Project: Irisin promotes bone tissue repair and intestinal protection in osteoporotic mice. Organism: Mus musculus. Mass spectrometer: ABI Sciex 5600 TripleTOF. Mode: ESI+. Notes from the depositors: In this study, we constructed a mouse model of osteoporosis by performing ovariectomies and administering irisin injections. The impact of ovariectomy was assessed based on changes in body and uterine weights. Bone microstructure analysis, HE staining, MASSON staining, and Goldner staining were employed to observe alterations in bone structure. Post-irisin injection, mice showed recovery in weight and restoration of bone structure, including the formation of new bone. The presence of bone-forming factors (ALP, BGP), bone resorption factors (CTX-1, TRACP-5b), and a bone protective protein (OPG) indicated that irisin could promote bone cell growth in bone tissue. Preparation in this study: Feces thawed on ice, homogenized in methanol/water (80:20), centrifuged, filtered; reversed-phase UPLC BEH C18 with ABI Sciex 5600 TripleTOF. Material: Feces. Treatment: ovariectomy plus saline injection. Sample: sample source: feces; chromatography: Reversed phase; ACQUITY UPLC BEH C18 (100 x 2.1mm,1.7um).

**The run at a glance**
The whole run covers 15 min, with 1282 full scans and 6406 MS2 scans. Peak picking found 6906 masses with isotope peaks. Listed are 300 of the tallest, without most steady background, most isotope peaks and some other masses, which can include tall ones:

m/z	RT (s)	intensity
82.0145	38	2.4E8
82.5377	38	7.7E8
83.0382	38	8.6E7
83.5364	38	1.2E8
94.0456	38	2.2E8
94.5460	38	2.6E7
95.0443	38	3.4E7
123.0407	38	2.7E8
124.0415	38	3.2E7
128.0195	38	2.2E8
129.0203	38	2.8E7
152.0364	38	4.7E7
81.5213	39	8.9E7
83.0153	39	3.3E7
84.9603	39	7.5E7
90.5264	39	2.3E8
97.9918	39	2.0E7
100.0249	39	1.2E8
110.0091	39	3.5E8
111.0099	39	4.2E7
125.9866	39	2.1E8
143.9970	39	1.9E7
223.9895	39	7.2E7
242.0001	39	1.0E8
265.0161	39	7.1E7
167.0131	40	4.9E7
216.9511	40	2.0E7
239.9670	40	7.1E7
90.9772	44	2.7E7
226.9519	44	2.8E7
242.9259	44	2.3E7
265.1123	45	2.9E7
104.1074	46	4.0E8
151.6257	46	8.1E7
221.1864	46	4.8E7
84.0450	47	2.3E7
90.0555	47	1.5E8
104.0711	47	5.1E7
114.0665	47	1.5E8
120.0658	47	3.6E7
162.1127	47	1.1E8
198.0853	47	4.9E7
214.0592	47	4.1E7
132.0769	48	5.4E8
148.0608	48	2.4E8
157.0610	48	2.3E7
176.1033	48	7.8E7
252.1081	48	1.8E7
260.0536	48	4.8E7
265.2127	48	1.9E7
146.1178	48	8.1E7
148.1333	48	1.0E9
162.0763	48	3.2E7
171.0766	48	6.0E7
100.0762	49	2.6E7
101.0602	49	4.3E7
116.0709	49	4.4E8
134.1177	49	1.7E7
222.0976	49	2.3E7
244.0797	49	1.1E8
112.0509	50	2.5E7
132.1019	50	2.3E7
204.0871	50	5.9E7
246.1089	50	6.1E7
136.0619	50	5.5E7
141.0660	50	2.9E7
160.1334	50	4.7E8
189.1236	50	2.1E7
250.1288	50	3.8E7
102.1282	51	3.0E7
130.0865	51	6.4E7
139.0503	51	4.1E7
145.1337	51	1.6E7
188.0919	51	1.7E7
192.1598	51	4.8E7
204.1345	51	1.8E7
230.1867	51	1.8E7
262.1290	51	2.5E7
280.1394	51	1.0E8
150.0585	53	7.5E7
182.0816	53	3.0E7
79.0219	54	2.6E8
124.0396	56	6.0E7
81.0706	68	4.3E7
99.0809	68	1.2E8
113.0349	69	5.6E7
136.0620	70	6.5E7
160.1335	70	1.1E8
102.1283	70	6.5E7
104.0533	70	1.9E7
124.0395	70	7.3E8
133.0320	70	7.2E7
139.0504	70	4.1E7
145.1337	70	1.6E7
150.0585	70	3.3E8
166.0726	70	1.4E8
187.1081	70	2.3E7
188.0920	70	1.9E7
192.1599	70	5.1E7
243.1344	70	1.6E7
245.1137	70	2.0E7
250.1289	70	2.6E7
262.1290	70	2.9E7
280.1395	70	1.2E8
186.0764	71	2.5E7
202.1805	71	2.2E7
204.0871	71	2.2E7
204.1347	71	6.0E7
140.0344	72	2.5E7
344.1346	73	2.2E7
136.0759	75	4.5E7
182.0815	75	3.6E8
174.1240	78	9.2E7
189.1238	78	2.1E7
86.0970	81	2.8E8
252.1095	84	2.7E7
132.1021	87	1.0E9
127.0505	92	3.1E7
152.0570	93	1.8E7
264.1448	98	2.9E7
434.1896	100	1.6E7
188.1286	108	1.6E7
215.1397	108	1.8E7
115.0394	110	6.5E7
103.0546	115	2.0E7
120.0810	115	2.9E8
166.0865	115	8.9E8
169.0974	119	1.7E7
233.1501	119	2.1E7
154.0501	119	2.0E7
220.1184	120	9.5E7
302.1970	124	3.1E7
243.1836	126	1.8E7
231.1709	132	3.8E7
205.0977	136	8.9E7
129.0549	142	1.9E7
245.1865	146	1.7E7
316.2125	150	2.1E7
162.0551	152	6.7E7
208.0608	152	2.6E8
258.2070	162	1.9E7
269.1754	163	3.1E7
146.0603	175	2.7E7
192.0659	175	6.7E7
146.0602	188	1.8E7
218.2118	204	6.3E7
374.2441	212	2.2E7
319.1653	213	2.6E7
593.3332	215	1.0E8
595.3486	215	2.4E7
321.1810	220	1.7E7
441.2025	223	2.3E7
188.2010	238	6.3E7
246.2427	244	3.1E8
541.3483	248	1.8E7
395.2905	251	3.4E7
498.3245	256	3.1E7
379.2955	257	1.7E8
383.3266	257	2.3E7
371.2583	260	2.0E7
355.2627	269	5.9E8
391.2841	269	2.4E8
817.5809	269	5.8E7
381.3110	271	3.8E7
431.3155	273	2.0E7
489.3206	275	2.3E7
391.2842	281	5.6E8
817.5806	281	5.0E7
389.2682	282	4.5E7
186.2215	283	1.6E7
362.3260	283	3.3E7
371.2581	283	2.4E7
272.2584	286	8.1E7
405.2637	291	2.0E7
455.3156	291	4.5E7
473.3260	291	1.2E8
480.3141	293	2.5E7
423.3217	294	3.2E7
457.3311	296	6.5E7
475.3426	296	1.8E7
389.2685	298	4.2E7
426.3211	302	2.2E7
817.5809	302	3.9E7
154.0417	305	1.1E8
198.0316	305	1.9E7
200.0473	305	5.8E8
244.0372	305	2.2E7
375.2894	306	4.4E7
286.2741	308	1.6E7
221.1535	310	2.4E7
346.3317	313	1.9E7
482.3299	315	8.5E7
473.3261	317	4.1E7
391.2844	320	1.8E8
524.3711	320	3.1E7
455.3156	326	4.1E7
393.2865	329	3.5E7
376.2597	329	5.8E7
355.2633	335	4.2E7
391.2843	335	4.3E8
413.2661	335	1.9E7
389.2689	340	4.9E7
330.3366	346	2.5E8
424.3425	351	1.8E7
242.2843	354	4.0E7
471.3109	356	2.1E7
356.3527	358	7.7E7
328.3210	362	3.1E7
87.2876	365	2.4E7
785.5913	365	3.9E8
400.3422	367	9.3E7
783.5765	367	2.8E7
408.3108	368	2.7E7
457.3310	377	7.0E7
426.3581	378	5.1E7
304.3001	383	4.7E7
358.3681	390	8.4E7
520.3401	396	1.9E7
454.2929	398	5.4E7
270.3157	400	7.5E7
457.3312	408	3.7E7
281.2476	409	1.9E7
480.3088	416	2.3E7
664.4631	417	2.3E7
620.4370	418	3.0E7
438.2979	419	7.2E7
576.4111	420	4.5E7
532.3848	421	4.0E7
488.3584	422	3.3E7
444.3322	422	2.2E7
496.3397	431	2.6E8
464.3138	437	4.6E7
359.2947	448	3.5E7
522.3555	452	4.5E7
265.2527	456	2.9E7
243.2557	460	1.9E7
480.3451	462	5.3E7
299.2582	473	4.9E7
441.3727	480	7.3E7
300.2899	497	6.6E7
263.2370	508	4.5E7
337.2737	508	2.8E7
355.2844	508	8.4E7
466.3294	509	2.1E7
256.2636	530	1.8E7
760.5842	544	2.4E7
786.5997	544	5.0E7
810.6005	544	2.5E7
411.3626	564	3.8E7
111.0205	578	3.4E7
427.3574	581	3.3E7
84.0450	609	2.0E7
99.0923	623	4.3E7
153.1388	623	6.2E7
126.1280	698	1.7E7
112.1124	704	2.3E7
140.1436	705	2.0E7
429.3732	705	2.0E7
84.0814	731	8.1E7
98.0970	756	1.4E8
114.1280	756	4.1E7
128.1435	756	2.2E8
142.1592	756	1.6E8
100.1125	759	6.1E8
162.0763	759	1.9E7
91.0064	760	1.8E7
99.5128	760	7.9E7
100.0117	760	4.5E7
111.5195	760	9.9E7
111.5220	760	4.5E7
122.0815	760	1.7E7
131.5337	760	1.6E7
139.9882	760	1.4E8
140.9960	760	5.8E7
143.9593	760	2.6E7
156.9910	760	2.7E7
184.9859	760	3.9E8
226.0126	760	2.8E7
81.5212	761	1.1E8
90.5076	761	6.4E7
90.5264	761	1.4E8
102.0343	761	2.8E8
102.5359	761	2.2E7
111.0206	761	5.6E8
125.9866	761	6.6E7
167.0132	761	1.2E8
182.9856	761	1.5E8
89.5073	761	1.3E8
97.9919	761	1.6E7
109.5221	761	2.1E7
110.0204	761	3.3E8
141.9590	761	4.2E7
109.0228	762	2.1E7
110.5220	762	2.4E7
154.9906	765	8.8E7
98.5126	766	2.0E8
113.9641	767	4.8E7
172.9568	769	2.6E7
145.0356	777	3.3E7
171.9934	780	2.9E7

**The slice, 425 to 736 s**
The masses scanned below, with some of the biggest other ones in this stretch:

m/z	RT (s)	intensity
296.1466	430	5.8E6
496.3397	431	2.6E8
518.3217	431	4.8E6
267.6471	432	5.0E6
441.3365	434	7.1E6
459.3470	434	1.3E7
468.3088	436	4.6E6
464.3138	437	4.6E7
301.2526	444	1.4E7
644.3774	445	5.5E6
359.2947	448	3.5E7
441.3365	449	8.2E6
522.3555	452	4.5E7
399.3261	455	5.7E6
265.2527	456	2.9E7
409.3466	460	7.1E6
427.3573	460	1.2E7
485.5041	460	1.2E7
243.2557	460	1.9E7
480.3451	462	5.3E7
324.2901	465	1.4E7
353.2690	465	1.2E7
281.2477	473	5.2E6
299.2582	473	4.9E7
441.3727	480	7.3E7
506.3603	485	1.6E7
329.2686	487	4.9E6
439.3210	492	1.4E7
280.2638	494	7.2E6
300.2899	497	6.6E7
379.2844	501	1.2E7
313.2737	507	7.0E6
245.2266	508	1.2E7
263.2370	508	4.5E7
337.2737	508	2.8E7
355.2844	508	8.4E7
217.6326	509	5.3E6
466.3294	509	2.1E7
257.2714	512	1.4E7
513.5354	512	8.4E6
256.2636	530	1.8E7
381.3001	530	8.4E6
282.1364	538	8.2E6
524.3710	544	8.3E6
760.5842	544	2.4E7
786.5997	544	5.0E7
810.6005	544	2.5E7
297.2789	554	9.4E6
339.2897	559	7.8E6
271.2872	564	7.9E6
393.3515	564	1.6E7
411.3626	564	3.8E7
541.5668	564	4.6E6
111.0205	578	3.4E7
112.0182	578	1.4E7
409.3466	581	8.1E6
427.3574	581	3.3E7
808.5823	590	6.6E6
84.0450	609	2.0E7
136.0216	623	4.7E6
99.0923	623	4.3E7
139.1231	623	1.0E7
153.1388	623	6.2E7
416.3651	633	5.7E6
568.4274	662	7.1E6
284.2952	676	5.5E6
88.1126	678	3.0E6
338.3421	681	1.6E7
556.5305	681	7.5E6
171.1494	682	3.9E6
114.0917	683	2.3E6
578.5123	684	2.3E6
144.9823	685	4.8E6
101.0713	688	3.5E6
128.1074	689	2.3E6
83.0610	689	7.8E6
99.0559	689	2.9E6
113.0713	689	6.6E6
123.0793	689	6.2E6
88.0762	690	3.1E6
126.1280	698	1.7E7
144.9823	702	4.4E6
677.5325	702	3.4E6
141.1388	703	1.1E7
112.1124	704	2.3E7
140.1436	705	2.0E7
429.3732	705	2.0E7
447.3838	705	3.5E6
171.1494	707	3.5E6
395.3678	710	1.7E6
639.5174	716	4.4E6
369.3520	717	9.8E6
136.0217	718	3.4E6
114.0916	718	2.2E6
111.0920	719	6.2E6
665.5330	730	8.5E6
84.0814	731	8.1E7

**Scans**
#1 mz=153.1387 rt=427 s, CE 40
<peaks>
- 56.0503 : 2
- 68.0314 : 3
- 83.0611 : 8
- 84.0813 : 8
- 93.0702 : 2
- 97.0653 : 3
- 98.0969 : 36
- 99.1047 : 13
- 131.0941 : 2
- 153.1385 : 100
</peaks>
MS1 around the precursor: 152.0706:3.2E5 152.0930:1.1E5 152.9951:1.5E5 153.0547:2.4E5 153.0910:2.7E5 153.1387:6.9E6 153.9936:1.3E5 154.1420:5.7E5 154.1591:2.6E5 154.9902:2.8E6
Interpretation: Composition C9H17N2+; not identified further.
Fragment ions:
  56.0503 = C3H6N+ loss of C6H11N
  83.0611 = C4H7N2+ loss of C5H10
  84.0813 = C5H10N+ loss of C4H7N
  93.0702 = C7H9+ loss of C2H8N2
  98.0969 = C6H12N+ loss of C3H5N
  153.1385 = C9H17N2+ (precursor)

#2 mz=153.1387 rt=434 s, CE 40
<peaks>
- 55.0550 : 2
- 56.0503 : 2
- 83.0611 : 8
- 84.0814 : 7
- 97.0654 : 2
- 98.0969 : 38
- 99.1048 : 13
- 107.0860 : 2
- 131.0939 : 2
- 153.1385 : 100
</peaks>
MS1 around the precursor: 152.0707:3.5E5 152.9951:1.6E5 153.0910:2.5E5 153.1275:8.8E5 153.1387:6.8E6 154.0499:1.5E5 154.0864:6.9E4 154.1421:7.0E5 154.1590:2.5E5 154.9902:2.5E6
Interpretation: Composition C9H17N2+; not identified further.
Fragment ions:
  55.0550 = C4H7+ loss of C5H10N2
  56.0503 = C3H6N+ loss of C6H11N
  83.0611 = C4H7N2+ loss of C5H10
  84.0814 = C5H10N+ loss of C4H7N
  98.0969 = C6H12N+ loss of C3H5N
  107.0860 = C8H11+ loss of CH6N2
  153.1385 = C9H17N2+ (precursor)

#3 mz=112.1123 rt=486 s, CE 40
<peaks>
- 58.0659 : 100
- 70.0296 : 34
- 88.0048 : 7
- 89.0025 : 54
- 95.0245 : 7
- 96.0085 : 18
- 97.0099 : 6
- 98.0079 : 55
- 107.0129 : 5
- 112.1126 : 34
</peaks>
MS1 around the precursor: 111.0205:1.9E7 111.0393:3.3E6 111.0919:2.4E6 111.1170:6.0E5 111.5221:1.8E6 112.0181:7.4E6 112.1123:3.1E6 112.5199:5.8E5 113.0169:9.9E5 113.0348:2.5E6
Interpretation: Ion formula probably C7H14N+. A better scan would help confirm this. Some main peaks are unassigned, so the spectrum may be mixed. The spectrum may be mixed.

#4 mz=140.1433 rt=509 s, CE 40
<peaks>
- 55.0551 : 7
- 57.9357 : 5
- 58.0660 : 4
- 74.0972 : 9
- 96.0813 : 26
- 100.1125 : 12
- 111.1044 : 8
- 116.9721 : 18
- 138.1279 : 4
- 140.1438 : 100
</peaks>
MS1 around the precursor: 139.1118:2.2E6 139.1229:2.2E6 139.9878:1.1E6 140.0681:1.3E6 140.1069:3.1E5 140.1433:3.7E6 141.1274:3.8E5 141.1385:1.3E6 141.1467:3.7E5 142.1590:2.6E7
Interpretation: Ion C9H18N+, likely [M+H]+ of C9H17N; structure open.
Fragment ions:
  55.0551 = C4H7+ loss of C5H11N
  58.0660 = C3H8N+ loss of C6H10
  74.0972 = C4H12N+ loss of C5H6
  96.0813 = C6H10N+ loss of C3H8
  100.1125 = C6H14N+ loss of C3H4
  140.1438 = C9H18N+ (precursor)

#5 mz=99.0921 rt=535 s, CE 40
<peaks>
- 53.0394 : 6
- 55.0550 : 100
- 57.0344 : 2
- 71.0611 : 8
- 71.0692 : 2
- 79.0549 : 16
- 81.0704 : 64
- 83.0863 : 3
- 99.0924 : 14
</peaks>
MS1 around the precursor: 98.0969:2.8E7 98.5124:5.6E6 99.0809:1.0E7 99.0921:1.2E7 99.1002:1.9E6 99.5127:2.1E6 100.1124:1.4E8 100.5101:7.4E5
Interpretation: Ion formula probably C5H11N2+. The spectrum may be mixed.
Fragment ions:
  53.0394 = C4H5+ loss of CH6N2
  55.0550 = C4H7+ loss of CH4N2
  71.0611 = C3H7N2+ loss of C2H4
  99.0924 = C5H11N2+ (precursor)

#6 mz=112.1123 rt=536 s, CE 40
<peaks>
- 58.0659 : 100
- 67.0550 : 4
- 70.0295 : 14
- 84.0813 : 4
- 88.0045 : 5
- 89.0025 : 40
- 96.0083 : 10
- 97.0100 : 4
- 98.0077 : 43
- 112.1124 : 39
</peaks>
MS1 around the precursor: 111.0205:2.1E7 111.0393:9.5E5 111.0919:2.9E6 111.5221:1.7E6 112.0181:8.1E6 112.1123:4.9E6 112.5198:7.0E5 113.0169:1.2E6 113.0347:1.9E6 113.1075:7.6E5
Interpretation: Ion formula probably C7H14N+. The spectrum may be mixed.
Fragment ions:
  58.0659 = C3H8N+ loss of C4H6
  67.0550 = C5H7+ loss of C2H7N
  84.0813 = C5H10N+ loss of C2H4
  112.1124 = C7H14N+ (precursor)
Candidates, with the chance of each:
  1,1-dimethyl-3,6-dihydro-2H-pyridin-1-ium, C[N+]1(C)CC=CCC1 as [M]+ 0.17
  1-ethyl-3,6-dihydro-2H-pyridine, CCN1CC=CCC1 as [M+H]+ 0.10
  other 0.73

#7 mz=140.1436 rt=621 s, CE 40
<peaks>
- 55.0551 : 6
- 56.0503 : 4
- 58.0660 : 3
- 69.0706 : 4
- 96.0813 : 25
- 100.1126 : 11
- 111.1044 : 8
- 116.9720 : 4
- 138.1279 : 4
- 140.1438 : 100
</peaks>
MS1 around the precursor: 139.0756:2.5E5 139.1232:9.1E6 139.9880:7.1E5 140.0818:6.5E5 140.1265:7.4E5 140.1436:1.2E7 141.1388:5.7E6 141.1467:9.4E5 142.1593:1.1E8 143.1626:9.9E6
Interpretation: Composition C9H18N+; not identified further.
Fragment ions:
  55.0551 = C4H7+ loss of C5H11N
  56.0503 = C3H6N+ loss of C6H12
  58.0660 = C3H8N+ loss of C6H10
  69.0706 = C5H9+ loss of C4H9N
  96.0813 = C6H10N+ loss of C3H8
  100.1126 = C6H14N+ loss of C3H4
  140.1438 = C9H18N+ (precursor)

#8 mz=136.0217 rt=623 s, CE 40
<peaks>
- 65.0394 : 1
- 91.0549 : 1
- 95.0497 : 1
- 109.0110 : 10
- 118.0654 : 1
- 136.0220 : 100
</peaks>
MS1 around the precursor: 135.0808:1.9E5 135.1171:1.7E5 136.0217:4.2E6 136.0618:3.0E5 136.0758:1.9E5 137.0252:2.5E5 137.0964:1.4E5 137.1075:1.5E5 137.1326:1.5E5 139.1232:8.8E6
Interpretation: Composition C7H6NS+; not identified further. Class: Benzothiazoles.
Fragment ions:
  65.0394 = C5H5+ loss of C2HNS
  109.0110 = C6H5S+ loss of HCN
  136.0220 = C7H6NS+ (precursor)

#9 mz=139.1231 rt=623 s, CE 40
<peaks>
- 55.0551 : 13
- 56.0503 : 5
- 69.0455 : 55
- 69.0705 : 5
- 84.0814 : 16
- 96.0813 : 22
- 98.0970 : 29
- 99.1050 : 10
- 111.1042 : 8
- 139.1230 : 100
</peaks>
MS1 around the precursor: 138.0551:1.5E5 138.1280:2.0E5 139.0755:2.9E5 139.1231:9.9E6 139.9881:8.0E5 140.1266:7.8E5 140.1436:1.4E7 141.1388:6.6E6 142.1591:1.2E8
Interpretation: Composition C8H15N2+; not identified further.
Fragment ions:
  55.0551 = C4H7+ loss of C4H8N2
  56.0503 = C3H6N+ loss of C5H9N
  69.0455 = C3H5N2+ loss of C5H10
  69.0705 = C5H9+ loss of C3H6N2
  84.0814 = C5H10N+ loss of C3H5N
  96.0813 = C6H10N+ loss of C2H5N
  98.0970 = C6H12N+ loss of C2H3N
  139.1230 = C8H15N2+ (precursor)

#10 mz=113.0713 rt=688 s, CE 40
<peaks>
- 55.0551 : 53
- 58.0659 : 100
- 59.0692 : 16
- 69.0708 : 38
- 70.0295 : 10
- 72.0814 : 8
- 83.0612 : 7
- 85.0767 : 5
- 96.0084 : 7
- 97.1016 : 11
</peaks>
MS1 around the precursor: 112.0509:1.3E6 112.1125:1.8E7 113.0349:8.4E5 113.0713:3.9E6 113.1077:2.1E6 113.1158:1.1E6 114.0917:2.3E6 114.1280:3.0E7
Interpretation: Ion formula probably C5H9N2O+. The call may need more than this one scan. The spectrum may be mixed.
Fragment ions:
  55.0551 = C4H7+ loss of CH2N2O
  58.0659 = C3H8N+ loss of C2HNO
  70.0295 = C3H4NO+ loss of C2H5N
  83.0612 = C4H7N2+ loss of CH2O
  85.0767 = C4H9N2+ loss of CO

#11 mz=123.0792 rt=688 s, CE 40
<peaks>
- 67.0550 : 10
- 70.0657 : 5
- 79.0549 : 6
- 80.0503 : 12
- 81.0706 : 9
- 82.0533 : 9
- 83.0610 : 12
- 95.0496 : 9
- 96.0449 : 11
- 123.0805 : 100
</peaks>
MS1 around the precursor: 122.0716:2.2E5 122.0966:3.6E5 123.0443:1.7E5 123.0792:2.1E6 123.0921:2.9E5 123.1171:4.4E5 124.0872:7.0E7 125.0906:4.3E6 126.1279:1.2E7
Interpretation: Fragments with one fitting formula: 95.0496 C6H7O+, 83.0610 C4H7N2+, 81.0706 C6H9+, 80.0503 C5H6N+, 79.0549 C6H7+, 70.0657 C4H8N+, 67.0550 C5H7+. Often a marker: 70.0657 (proline immonium); isomers are possible.

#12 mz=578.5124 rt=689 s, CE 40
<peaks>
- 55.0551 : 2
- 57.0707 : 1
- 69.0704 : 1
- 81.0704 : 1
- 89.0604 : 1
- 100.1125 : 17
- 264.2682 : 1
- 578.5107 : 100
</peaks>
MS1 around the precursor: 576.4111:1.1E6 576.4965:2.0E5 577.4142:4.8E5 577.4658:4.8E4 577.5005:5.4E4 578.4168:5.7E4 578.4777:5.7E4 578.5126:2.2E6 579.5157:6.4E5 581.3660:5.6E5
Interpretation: Probably Cer 34:0;O3, C34H69NO4, as [M+Na]+. Another ion of the same compound would help confirm this.
Fragment ions:
  55.0551 = C4H7+
  57.0707 = C4H9+
  100.1125 = C6H14N+
  264.2682 = C16H35NNa+
  578.5107 = C34H69NNaO4+ (precursor)

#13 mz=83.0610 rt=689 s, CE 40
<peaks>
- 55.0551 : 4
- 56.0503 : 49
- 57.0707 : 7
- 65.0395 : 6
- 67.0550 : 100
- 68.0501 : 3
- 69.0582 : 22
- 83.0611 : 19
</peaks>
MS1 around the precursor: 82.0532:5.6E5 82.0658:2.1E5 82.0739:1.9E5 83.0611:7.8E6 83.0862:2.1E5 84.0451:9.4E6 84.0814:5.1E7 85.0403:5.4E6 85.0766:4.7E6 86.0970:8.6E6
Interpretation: Losses from the precursor: HCN to 56.0503. Fragments with one fitting formula: 56.0503 C3H6N+.

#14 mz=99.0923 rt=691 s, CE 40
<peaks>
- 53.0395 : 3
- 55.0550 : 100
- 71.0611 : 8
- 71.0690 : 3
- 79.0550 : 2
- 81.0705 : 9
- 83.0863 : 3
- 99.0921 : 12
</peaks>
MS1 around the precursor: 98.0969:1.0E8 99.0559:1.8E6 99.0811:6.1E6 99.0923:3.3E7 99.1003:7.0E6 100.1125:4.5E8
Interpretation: Ion formula probably C5H11N2+.
Fragment ions:
  55.0550 = C4H7+ loss of CH4N2
  71.0611 = C3H7N2+ loss of C2H4
  99.0921 = C5H11N2+ (precursor)

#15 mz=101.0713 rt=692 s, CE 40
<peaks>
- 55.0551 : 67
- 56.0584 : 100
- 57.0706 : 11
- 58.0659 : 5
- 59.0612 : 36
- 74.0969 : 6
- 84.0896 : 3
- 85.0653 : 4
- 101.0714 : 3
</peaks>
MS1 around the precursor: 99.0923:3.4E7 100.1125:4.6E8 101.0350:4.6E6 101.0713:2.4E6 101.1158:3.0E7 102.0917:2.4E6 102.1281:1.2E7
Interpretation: Ion C4H9N2O+, likely [M+H]+ of C4H8N2O; structure open. The spectrum may be mixed.

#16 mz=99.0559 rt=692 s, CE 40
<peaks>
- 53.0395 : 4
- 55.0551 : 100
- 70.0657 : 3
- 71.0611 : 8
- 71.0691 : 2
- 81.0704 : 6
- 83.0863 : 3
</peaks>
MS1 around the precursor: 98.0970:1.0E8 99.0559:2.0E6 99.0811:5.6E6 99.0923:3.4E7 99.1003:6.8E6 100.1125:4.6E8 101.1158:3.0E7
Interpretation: Ion C4H7N2O+, likely [M+H]+ of C4H6N2O; structure open. The spectrum may be mixed.

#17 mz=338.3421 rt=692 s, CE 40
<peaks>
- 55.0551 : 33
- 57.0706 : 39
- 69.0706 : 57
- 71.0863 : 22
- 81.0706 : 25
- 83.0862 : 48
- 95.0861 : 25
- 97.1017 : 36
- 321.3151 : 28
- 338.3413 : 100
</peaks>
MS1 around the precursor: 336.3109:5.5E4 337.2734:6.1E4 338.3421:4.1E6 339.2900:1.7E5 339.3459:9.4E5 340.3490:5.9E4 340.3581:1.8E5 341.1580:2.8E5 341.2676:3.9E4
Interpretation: Ion C22H44NO+, likely [M+H]+ of C22H43NO; structure open. Class: Fatty Acyls.
Fragment ions:
  55.0551 = C4H7+
  57.0706 = C4H9+
  69.0706 = C5H9+
  71.0863 = C5H11+
  81.0706 = C6H9+
  83.0862 = C6H11+
  95.0861 = C7H11+
  97.1017 = C7H13+
  321.3151 = C22H41O+ loss of NH3
  338.3413 = C22H44NO+ (precursor)

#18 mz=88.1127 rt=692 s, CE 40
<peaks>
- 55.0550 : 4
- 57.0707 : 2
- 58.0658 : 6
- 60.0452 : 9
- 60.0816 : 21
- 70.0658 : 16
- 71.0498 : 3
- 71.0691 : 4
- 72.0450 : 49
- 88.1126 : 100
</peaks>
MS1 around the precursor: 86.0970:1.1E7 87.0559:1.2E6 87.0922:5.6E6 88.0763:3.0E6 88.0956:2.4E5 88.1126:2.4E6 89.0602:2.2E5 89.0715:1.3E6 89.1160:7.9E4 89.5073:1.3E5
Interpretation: Losses from the precursor: C2H4 to 60.0816. Fragments with one fitting formula: 60.0816 C3H10N+, 58.0658 C3H8N+. The spectrum may be mixed.

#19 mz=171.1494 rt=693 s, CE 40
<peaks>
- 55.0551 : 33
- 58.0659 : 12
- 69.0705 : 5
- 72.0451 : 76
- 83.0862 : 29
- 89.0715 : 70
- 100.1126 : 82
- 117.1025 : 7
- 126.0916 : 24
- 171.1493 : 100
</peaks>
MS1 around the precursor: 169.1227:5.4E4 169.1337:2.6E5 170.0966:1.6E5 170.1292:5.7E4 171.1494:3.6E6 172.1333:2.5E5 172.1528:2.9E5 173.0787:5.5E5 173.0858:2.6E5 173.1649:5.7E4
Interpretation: Ion C9H19N2O+, likely [M+H]+ of C9H18N2O; structure open.
Fragment ions:
  55.0551 = C4H7+
  58.0659 = C3H8N+
  69.0705 = C5H9+
  72.0451 = C3H6NO+ loss of C6H13N
  83.0862 = C6H11+ loss of C3H8N2O
  89.0715 = C3H9N2O+ loss of C6H10
  100.1126 = C6H14N+ loss of C3H5NO
  117.1025 = C5H13N2O+ loss of C4H6
  126.0916 = C7H12NO+ loss of C2H7N
  171.1493 = C9H19N2O+ (precursor)

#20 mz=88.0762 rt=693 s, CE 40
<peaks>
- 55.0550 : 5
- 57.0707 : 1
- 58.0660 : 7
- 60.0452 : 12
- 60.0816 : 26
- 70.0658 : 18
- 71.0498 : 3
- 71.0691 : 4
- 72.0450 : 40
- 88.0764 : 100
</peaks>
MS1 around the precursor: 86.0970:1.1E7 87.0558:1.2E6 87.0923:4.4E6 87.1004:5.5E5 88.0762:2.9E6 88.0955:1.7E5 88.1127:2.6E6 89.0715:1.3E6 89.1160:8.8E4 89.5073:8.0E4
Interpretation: Ion C4H10NO+, likely [M+H]+ of C4H9NO; structure open.
Fragment ions:
  58.0660 = C3H8N+ loss of CH2O
  60.0452 = C2H6NO+ loss of C2H4
  60.0816 = C3H10N+ loss of CO
  70.0658 = C4H8N+ loss of H2O
  71.0498 = C4H7O+ loss of NH3
  72.0450 = C3H6NO+ loss of CH4
  88.0764 = C4H10NO+ (precursor)
Candidates for C4H9NO [M+H]+, with the chance of each:
  Dimethylacetamide, CC(=O)N(C)C 0.32
  Isobutyramide, CC(C)C(N)=O 0.13
  Butyramide, CCCC(N)=O 0.07
  2-methylazetidin-2-ol, CC1(O)CCN1 0.06
  2-amino-2-methylcyclopropan-1-ol, CC1(N)CC1O 0.04
  other 0.38

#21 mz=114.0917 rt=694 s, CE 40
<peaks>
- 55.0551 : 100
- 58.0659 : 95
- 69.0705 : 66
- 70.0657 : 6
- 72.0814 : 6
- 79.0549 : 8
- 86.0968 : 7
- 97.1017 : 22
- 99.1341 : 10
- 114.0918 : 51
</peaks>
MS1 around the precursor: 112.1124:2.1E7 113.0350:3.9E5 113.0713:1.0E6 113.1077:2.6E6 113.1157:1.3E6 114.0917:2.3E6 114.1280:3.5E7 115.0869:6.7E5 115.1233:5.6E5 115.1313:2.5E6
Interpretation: Likely Caprolactam, OC1=NCCCCC1 (C6H11NO, [M+H]+). The spectrum may be mixed.
Fragment ions:
  55.0551 = C4H7+ loss of C2H5NO
  58.0659 = C3H8N+ loss of C3H4O
  69.0705 = C5H9+ loss of CH3NO
  70.0657 = C4H8N+ loss of C2H4O
  72.0814 = C4H10N+ loss of C2H2O
  79.0549 = C6H7+ loss of H2O + NH3
  86.0968 = C5H12N+ loss of CO
  114.0918 = C6H12NO+ (precursor)
Candidates for C6H11NO [M+H]+, with the chance of each:
  Caprolactam, OC1=NCCCCC1 0.77
  other 0.23

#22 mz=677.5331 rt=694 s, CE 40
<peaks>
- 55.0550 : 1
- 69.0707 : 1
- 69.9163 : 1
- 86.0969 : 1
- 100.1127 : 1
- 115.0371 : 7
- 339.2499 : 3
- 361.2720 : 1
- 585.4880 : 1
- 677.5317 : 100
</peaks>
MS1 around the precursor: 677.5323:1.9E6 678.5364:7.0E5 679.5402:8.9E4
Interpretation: Fragments with one fitting formula: 100.1127 C6H14N+, 86.0969 C5H12N+, 69.0707 C5H9+, 55.0550 C4H7+. Often a marker: 86.0969 (leucine or isoleucine immonium); isomers are possible.

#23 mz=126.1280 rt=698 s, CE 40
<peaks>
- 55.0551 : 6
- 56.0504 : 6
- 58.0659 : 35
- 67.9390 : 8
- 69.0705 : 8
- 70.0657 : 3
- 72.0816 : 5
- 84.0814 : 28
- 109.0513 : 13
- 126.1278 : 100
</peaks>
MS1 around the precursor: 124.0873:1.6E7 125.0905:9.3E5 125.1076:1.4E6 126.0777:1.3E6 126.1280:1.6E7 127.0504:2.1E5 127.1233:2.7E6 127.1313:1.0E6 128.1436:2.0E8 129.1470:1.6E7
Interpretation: Composition C8H16N+; not identified further.
Fragment ions:
  55.0551 = C4H7+ loss of C4H9N
  56.0504 = C3H6N+ loss of C5H10
  58.0659 = C3H8N+ loss of C5H8
  69.0705 = C5H9+ loss of C3H7N
  70.0657 = C4H8N+ loss of C4H8
  72.0816 = C4H10N+ loss of C4H6
  84.0814 = C5H10N+ loss of C3H6
  126.1278 = C8H16N+ (precursor)

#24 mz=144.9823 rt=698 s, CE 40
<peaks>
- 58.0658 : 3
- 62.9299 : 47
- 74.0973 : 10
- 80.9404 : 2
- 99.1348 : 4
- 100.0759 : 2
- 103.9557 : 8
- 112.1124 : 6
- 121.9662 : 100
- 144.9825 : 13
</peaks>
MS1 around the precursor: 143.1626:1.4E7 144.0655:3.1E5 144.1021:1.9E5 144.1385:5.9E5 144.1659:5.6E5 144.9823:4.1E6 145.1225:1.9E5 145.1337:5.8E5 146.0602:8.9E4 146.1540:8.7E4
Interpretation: No confident match or formula.

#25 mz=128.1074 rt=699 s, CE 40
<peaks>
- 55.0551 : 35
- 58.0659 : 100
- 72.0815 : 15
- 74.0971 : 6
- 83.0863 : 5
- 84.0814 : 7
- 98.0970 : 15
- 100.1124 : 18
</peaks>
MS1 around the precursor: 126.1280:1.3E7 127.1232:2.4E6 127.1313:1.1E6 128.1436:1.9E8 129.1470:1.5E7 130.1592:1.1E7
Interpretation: Composition C7H14NO+; not identified further.
Fragment ions:
  55.0551 = C4H7+ loss of C3H7NO
  58.0659 = C3H8N+ loss of C4H6O
  72.0815 = C4H10N+ loss of C3H4O
  74.0971 = C4H12N+ loss of C3H2O
  83.0863 = C6H11+ loss of CH3NO
  84.0814 = C5H10N+ loss of C2H4O
  98.0970 = C6H12N+ loss of CH2O
  100.1124 = C6H14N+ loss of CO

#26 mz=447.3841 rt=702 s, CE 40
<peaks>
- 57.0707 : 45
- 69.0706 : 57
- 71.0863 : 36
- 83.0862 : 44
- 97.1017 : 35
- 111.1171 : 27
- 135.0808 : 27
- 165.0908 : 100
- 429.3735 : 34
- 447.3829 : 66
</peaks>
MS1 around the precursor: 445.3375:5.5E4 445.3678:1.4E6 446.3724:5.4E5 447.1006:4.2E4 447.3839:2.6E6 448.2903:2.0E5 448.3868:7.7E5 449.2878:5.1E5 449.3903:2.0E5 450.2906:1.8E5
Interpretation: Ion formula probably C29H51O3+. Another ion of the same compound would help confirm this.
Fragment ions:
  57.0707 = C4H9+
  69.0706 = C5H9+
  71.0863 = C5H11+
  83.0862 = C6H11+
  97.1017 = C7H13+
  111.1171 = C8H15+
  135.0808 = C9H11O+
  165.0908 = C10H13O2+
  429.3735 = C29H49O2+ loss of H2O
  447.3829 = C29H51O3+ (precursor)

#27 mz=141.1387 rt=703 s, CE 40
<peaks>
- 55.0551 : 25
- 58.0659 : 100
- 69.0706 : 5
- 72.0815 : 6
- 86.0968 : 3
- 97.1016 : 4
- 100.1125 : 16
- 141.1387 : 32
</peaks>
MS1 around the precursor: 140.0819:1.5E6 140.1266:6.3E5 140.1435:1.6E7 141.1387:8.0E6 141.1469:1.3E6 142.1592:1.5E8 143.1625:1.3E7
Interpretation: Ion C8H17N2+, likely [M+H]+ of C8H16N2; structure open.
Fragment ions:
  55.0551 = C4H7+ loss of C4H10N2
  58.0659 = C3H8N+ loss of C5H9N
  69.0706 = C5H9+ loss of C3H8N2
  72.0815 = C4H10N+ loss of C4H7N
  97.1016 = C7H13+ loss of CH4N2
  100.1125 = C6H14N+ loss of C2H3N
  141.1387 = C8H17N2+ (precursor)

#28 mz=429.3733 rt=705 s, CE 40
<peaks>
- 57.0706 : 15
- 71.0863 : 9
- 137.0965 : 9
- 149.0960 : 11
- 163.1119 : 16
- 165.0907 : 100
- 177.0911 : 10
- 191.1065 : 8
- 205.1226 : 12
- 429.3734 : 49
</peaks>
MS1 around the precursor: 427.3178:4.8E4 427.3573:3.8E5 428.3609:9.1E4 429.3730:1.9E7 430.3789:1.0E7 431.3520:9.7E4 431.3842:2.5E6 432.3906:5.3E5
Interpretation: Composition C29H49O2+; not identified further. Class: Prenol lipids.
Fragment ions:
  57.0706 = C4H9+
  71.0863 = C5H11+
  137.0965 = C9H13O+
  149.0960 = C10H13O+
  163.1119 = C11H15O+
  165.0907 = C10H13O2+
  177.0911 = C11H13O2+
  191.1065 = C12H15O2+
  205.1226 = C13H17O2+
  429.3734 = C29H49O2+ (precursor)

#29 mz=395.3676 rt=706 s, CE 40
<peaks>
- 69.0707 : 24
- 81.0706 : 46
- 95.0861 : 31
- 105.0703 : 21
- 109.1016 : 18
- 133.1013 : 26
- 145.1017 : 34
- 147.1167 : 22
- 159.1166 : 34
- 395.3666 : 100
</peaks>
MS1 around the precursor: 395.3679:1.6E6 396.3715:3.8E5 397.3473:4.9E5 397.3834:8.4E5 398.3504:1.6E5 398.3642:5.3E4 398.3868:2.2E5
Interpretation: Ion C29H47+, likely [M+H-2H2O]+ of C29H50O2; structure open. Class: Steroids and steroid derivatives.
Fragment ions:
  69.0707 = C5H9+
  81.0706 = C6H9+
  95.0861 = C7H11+
  105.0703 = C8H9+
  109.1016 = C8H13+
  133.1013 = C10H13+
  145.1017 = C11H13+
  147.1167 = C11H15+
  159.1166 = C12H15+
  395.3666 = C29H47+ (precursor)

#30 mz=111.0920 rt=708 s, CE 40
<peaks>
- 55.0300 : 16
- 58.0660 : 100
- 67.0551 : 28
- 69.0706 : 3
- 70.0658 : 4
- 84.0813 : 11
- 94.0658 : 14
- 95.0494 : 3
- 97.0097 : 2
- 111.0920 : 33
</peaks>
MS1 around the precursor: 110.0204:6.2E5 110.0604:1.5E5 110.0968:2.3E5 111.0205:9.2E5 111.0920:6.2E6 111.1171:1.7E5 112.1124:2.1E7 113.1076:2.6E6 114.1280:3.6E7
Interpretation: Composition C6H11N2+; not identified further.
Fragment ions:
  55.0300 = C2H3N2+ loss of C4H8
  58.0660 = C3H8N+ loss of C3H3N
  67.0551 = C5H7+ loss of CH4N2
  70.0658 = C4H8N+ loss of C2H3N
  84.0813 = C5H10N+ loss of HCN
  94.0658 = C6H8N+ loss of NH3
  111.0920 = C6H11N2+ (precursor)

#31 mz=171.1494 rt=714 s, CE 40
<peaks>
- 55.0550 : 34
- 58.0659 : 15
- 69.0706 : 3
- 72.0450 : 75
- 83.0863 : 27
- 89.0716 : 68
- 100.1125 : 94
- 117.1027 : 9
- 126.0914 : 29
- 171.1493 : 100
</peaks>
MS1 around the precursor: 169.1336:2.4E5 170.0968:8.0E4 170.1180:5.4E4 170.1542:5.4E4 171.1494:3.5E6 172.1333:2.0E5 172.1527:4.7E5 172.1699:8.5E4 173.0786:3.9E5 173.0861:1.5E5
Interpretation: Ion C9H19N2O+, likely [M+H]+ of C9H18N2O; structure open.
Fragment ions:
  55.0550 = C4H7+
  58.0659 = C3H8N+
  72.0450 = C3H6NO+ loss of C6H13N
  83.0863 = C6H11+ loss of C3H8N2O
  89.0716 = C3H9N2O+ loss of C6H10
  100.1125 = C6H14N+ loss of C3H5NO
  117.1027 = C5H13N2O+ loss of C4H6
  126.0914 = C7H12NO+ loss of C2H7N
  171.1493 = C9H19N2O+ (precursor)

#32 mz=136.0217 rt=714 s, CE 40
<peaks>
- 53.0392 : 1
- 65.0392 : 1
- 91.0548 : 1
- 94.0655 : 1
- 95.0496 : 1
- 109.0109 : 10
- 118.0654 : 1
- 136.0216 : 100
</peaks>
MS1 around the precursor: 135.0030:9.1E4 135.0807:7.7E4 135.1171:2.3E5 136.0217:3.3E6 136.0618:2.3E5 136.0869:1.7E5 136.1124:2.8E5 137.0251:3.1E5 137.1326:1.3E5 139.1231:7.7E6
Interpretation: Composition C7H6NS+; not identified further.
Fragment ions:
  65.0392 = C5H5+ loss of C2HNS
  109.0109 = C6H5S+ loss of HCN
  136.0216 = C7H6NS+ (precursor)

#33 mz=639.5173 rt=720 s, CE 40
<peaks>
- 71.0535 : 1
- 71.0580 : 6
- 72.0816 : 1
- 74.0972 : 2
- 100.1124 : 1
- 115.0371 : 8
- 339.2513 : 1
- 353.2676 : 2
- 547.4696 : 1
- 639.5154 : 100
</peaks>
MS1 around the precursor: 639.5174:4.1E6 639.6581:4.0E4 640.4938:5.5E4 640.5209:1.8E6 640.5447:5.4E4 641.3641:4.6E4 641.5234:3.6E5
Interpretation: Fragments with one fitting formula: 100.1124 C6H14N+, 74.0972 C4H12N+, 72.0816 C4H10N+.

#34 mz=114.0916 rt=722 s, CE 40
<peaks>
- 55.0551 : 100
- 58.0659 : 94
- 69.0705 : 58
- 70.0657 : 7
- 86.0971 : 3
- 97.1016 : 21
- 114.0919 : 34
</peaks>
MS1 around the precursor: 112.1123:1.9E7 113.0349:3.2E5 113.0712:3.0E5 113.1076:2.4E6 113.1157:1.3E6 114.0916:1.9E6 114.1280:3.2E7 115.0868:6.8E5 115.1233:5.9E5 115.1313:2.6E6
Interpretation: Likely Caprolactam, OC1=NCCCCC1 (C6H11NO, [M+H]+). The spectrum may be mixed.
Fragment ions:
  55.0551 = C4H7+ loss of C2H5NO
  58.0659 = C3H8N+ loss of C3H4O
  69.0705 = C5H9+ loss of CH3NO
  70.0657 = C4H8N+ loss of C2H4O
  114.0919 = C6H12NO+ (precursor)
Candidates for C6H11NO [M+H]+, with the chance of each:
  Caprolactam, OC1=NCCCCC1 0.77
  other 0.23

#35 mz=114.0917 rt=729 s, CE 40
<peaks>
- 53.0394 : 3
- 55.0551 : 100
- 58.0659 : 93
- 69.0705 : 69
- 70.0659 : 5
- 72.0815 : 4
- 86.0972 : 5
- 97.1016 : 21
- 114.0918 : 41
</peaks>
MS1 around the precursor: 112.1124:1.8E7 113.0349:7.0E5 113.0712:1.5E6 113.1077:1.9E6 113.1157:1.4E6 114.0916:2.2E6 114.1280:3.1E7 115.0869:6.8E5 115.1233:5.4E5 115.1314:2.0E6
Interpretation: Likely Caprolactam, OC1=NCCCCC1 (C6H11NO, [M+H]+). The spectrum may be mixed.
Fragment ions:
  55.0551 = C4H7+ loss of C2H5NO
  58.0659 = C3H8N+ loss of C3H4O
  69.0705 = C5H9+ loss of CH3NO
  70.0659 = C4H8N+ loss of C2H4O
  72.0815 = C4H10N+ loss of C2H2O
  86.0972 = C5H12N+ loss of CO
  114.0918 = C6H12NO+ (precursor)
Candidates for C6H11NO [M+H]+, with the chance of each:
  Caprolactam, OC1=NCCCCC1 0.77
  other 0.23

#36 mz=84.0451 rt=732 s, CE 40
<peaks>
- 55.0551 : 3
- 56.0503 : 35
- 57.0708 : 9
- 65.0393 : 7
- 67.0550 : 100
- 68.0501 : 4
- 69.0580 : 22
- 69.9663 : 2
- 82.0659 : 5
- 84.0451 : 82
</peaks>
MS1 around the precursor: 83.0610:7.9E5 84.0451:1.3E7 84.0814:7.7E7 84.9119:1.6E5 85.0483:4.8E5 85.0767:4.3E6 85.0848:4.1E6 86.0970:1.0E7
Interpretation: Losses from the precursor: CO to 56.0503. Fragments with one fitting formula: 56.0503 C3H6N+. The spectrum may be mixed.

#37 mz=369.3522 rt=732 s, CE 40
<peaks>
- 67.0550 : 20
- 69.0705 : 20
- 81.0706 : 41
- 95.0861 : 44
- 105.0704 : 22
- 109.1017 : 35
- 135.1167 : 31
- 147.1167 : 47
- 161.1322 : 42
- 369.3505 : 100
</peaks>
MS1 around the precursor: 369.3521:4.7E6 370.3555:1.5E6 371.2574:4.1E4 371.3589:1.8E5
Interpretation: Fragments with one fitting formula: 147.1167 C11H15+, 135.1167 C10H15+, 109.1017 C8H13+, 105.0704 C8H9+, 95.0861 C7H11+, 81.0706 C6H9+, 69.0705 C5H9+, 67.0550 C5H7+.

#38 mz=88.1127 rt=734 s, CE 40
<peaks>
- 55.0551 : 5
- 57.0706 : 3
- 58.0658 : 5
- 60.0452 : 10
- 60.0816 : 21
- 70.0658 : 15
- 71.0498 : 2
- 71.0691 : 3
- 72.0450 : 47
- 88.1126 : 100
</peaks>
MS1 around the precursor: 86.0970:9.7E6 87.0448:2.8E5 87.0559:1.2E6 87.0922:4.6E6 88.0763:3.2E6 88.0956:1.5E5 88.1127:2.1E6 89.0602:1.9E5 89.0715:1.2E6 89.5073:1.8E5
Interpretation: Losses from the precursor: C2H4 to 60.0816. Fragments with one fitting formula: 60.0816 C3H10N+, 58.0658 C3H8N+, 57.0706 C4H9+. The spectrum may be mixed.

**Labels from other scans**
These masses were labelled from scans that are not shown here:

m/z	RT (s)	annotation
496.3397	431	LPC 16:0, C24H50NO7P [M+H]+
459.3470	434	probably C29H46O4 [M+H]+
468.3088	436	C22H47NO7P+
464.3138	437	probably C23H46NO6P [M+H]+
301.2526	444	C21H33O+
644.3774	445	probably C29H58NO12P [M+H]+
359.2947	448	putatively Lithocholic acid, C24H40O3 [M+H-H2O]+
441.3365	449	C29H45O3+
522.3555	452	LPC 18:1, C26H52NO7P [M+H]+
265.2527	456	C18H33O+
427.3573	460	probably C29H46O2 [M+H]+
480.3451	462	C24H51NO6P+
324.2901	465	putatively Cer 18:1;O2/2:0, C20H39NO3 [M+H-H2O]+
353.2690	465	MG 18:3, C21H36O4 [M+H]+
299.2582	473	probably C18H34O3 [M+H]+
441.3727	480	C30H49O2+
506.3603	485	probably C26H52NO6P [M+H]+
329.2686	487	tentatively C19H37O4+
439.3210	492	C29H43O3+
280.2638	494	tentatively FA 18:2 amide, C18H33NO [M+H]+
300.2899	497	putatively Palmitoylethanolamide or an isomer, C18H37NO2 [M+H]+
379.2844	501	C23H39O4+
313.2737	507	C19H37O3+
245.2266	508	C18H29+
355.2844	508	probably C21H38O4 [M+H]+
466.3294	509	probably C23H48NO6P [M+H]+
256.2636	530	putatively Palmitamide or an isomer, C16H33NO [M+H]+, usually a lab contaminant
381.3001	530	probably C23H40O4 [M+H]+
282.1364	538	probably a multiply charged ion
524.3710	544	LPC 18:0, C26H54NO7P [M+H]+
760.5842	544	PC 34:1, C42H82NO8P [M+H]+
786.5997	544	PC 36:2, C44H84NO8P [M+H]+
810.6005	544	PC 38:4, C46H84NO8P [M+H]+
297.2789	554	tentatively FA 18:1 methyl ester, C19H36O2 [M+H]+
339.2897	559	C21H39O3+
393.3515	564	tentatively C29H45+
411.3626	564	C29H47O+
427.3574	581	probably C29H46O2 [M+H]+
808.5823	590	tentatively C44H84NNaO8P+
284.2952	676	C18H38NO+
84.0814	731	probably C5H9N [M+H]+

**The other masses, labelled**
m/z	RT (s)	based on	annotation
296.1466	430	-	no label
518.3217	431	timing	probably [M+Na]+ of the molecule that gives 496.3397 (LPC 16:0)
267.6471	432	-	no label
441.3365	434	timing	probably [M+H-H2O]+ of the molecule that gives 459.3470 (C29H46O4)
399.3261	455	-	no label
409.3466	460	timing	probably [M+H-H2O]+ of the molecule that gives 427.3573 (C29H46O2)
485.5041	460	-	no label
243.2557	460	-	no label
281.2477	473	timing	probably [M+H-H2O]+ of the molecule that gives 299.2582 (C18H34O3)
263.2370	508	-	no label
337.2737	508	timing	probably [M+H-H2O]+ of the molecule that gives 355.2844 (C21H38O4)
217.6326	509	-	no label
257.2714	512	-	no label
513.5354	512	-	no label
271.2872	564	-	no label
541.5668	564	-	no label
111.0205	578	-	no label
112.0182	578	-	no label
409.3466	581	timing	probably [M+H-H2O]+ of the molecule that gives 427.3574 (C29H46O2)
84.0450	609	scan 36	no label
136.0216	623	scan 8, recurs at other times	C7H6NS+ (perhaps background, or a peak's tail)
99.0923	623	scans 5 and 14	tentatively C5H11N2+ (the spectrum may be mixed)
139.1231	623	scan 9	C8H15N2+
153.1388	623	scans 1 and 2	C9H17N2+
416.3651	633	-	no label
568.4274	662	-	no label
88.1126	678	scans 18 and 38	no label
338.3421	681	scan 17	probably C22H43NO [M+H]+
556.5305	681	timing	probably [M+H]+ of the molecule that gives 578.5123 (likely Cer 34:0;O3)
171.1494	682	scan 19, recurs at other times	probably C9H18N2O [M+H]+ (perhaps background, or a peak's tail)
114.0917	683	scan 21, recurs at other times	likely Caprolactam, C6H11NO [M+H]+ (the spectrum may be mixed), usually a lab contaminant (perhaps background, or a peak's tail)
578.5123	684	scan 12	likely Cer 34:0;O3, C34H69NO4 [M+Na]+
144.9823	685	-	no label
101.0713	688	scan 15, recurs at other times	probably C4H8N2O [M+H]+ (the spectrum may be mixed) (perhaps background, or a peak's tail)
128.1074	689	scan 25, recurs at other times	C7H14NO+ (perhaps background, or a peak's tail)
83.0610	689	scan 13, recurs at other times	no label (perhaps background, or a peak's tail)
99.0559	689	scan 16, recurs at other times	probably C4H6N2O [M+H]+ (the spectrum may be mixed) (perhaps background, or a peak's tail)
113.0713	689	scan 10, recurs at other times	tentatively C5H9N2O+ (the spectrum may be mixed) (perhaps background, or a peak's tail)
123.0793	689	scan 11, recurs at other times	no label (perhaps background, or a peak's tail)
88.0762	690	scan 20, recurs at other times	probably C4H9NO [M+H]+ (perhaps background, or a peak's tail)
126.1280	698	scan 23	C8H16N+
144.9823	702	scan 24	no label
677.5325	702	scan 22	no label
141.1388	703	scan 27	probably C8H16N2 [M+H]+
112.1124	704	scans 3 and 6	tentatively C7H14N+ (the spectrum may be mixed)
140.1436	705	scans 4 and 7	probably C9H17N [M+H]+
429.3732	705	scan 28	C29H49O2+
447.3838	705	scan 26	tentatively C29H51O3+
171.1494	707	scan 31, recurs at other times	probably C9H18N2O [M+H]+ (perhaps background, or a peak's tail)
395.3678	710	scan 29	probably C29H50O2 [M+H-2H2O]+
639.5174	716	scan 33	no label
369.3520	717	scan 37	no label
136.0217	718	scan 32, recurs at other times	C7H6NS+ (perhaps background, or a peak's tail)
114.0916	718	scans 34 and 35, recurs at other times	likely Caprolactam, C6H11NO [M+H]+ (the spectrum may be mixed), usually a lab contaminant (perhaps background, or a peak's tail)
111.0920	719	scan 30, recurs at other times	C6H11N2+ (perhaps background, or a peak's tail)
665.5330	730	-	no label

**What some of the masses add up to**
- At 431 s, 2 masses probably come from one molecule, LPC 16:0 (C24H50NO7P): 496.3397 [M+H]+ and 518.3217 [M+Na]+.
- At 434 s, 2 masses probably come from one molecule, C29H46O4: 459.3470 [M+H]+ and 441.3365 [M+H-H2O]+.
- At 460 s, 2 masses probably come from one molecule, C29H46O2: 427.3573 [M+H]+ and 409.3466 [M+H-H2O]+.
- At 473 s, 2 masses probably come from one molecule, C18H34O3: 299.2582 [M+H]+ and 281.2477 [M+H-H2O]+.
- At 508 s, 2 masses probably come from one molecule, C21H38O4: 355.2844 [M+H]+ and 337.2737 [M+H-H2O]+.
- At 581 s, 2 masses probably come from one molecule, C29H46O2: 427.3574 [M+H]+ and 409.3466 [M+H-H2O]+.
- At 684 s, 2 masses probably come from one molecule, likely Cer 34:0;O3 (C34H69NO4): 578.5123 [M+Na]+ and 556.5305 [M+H]+.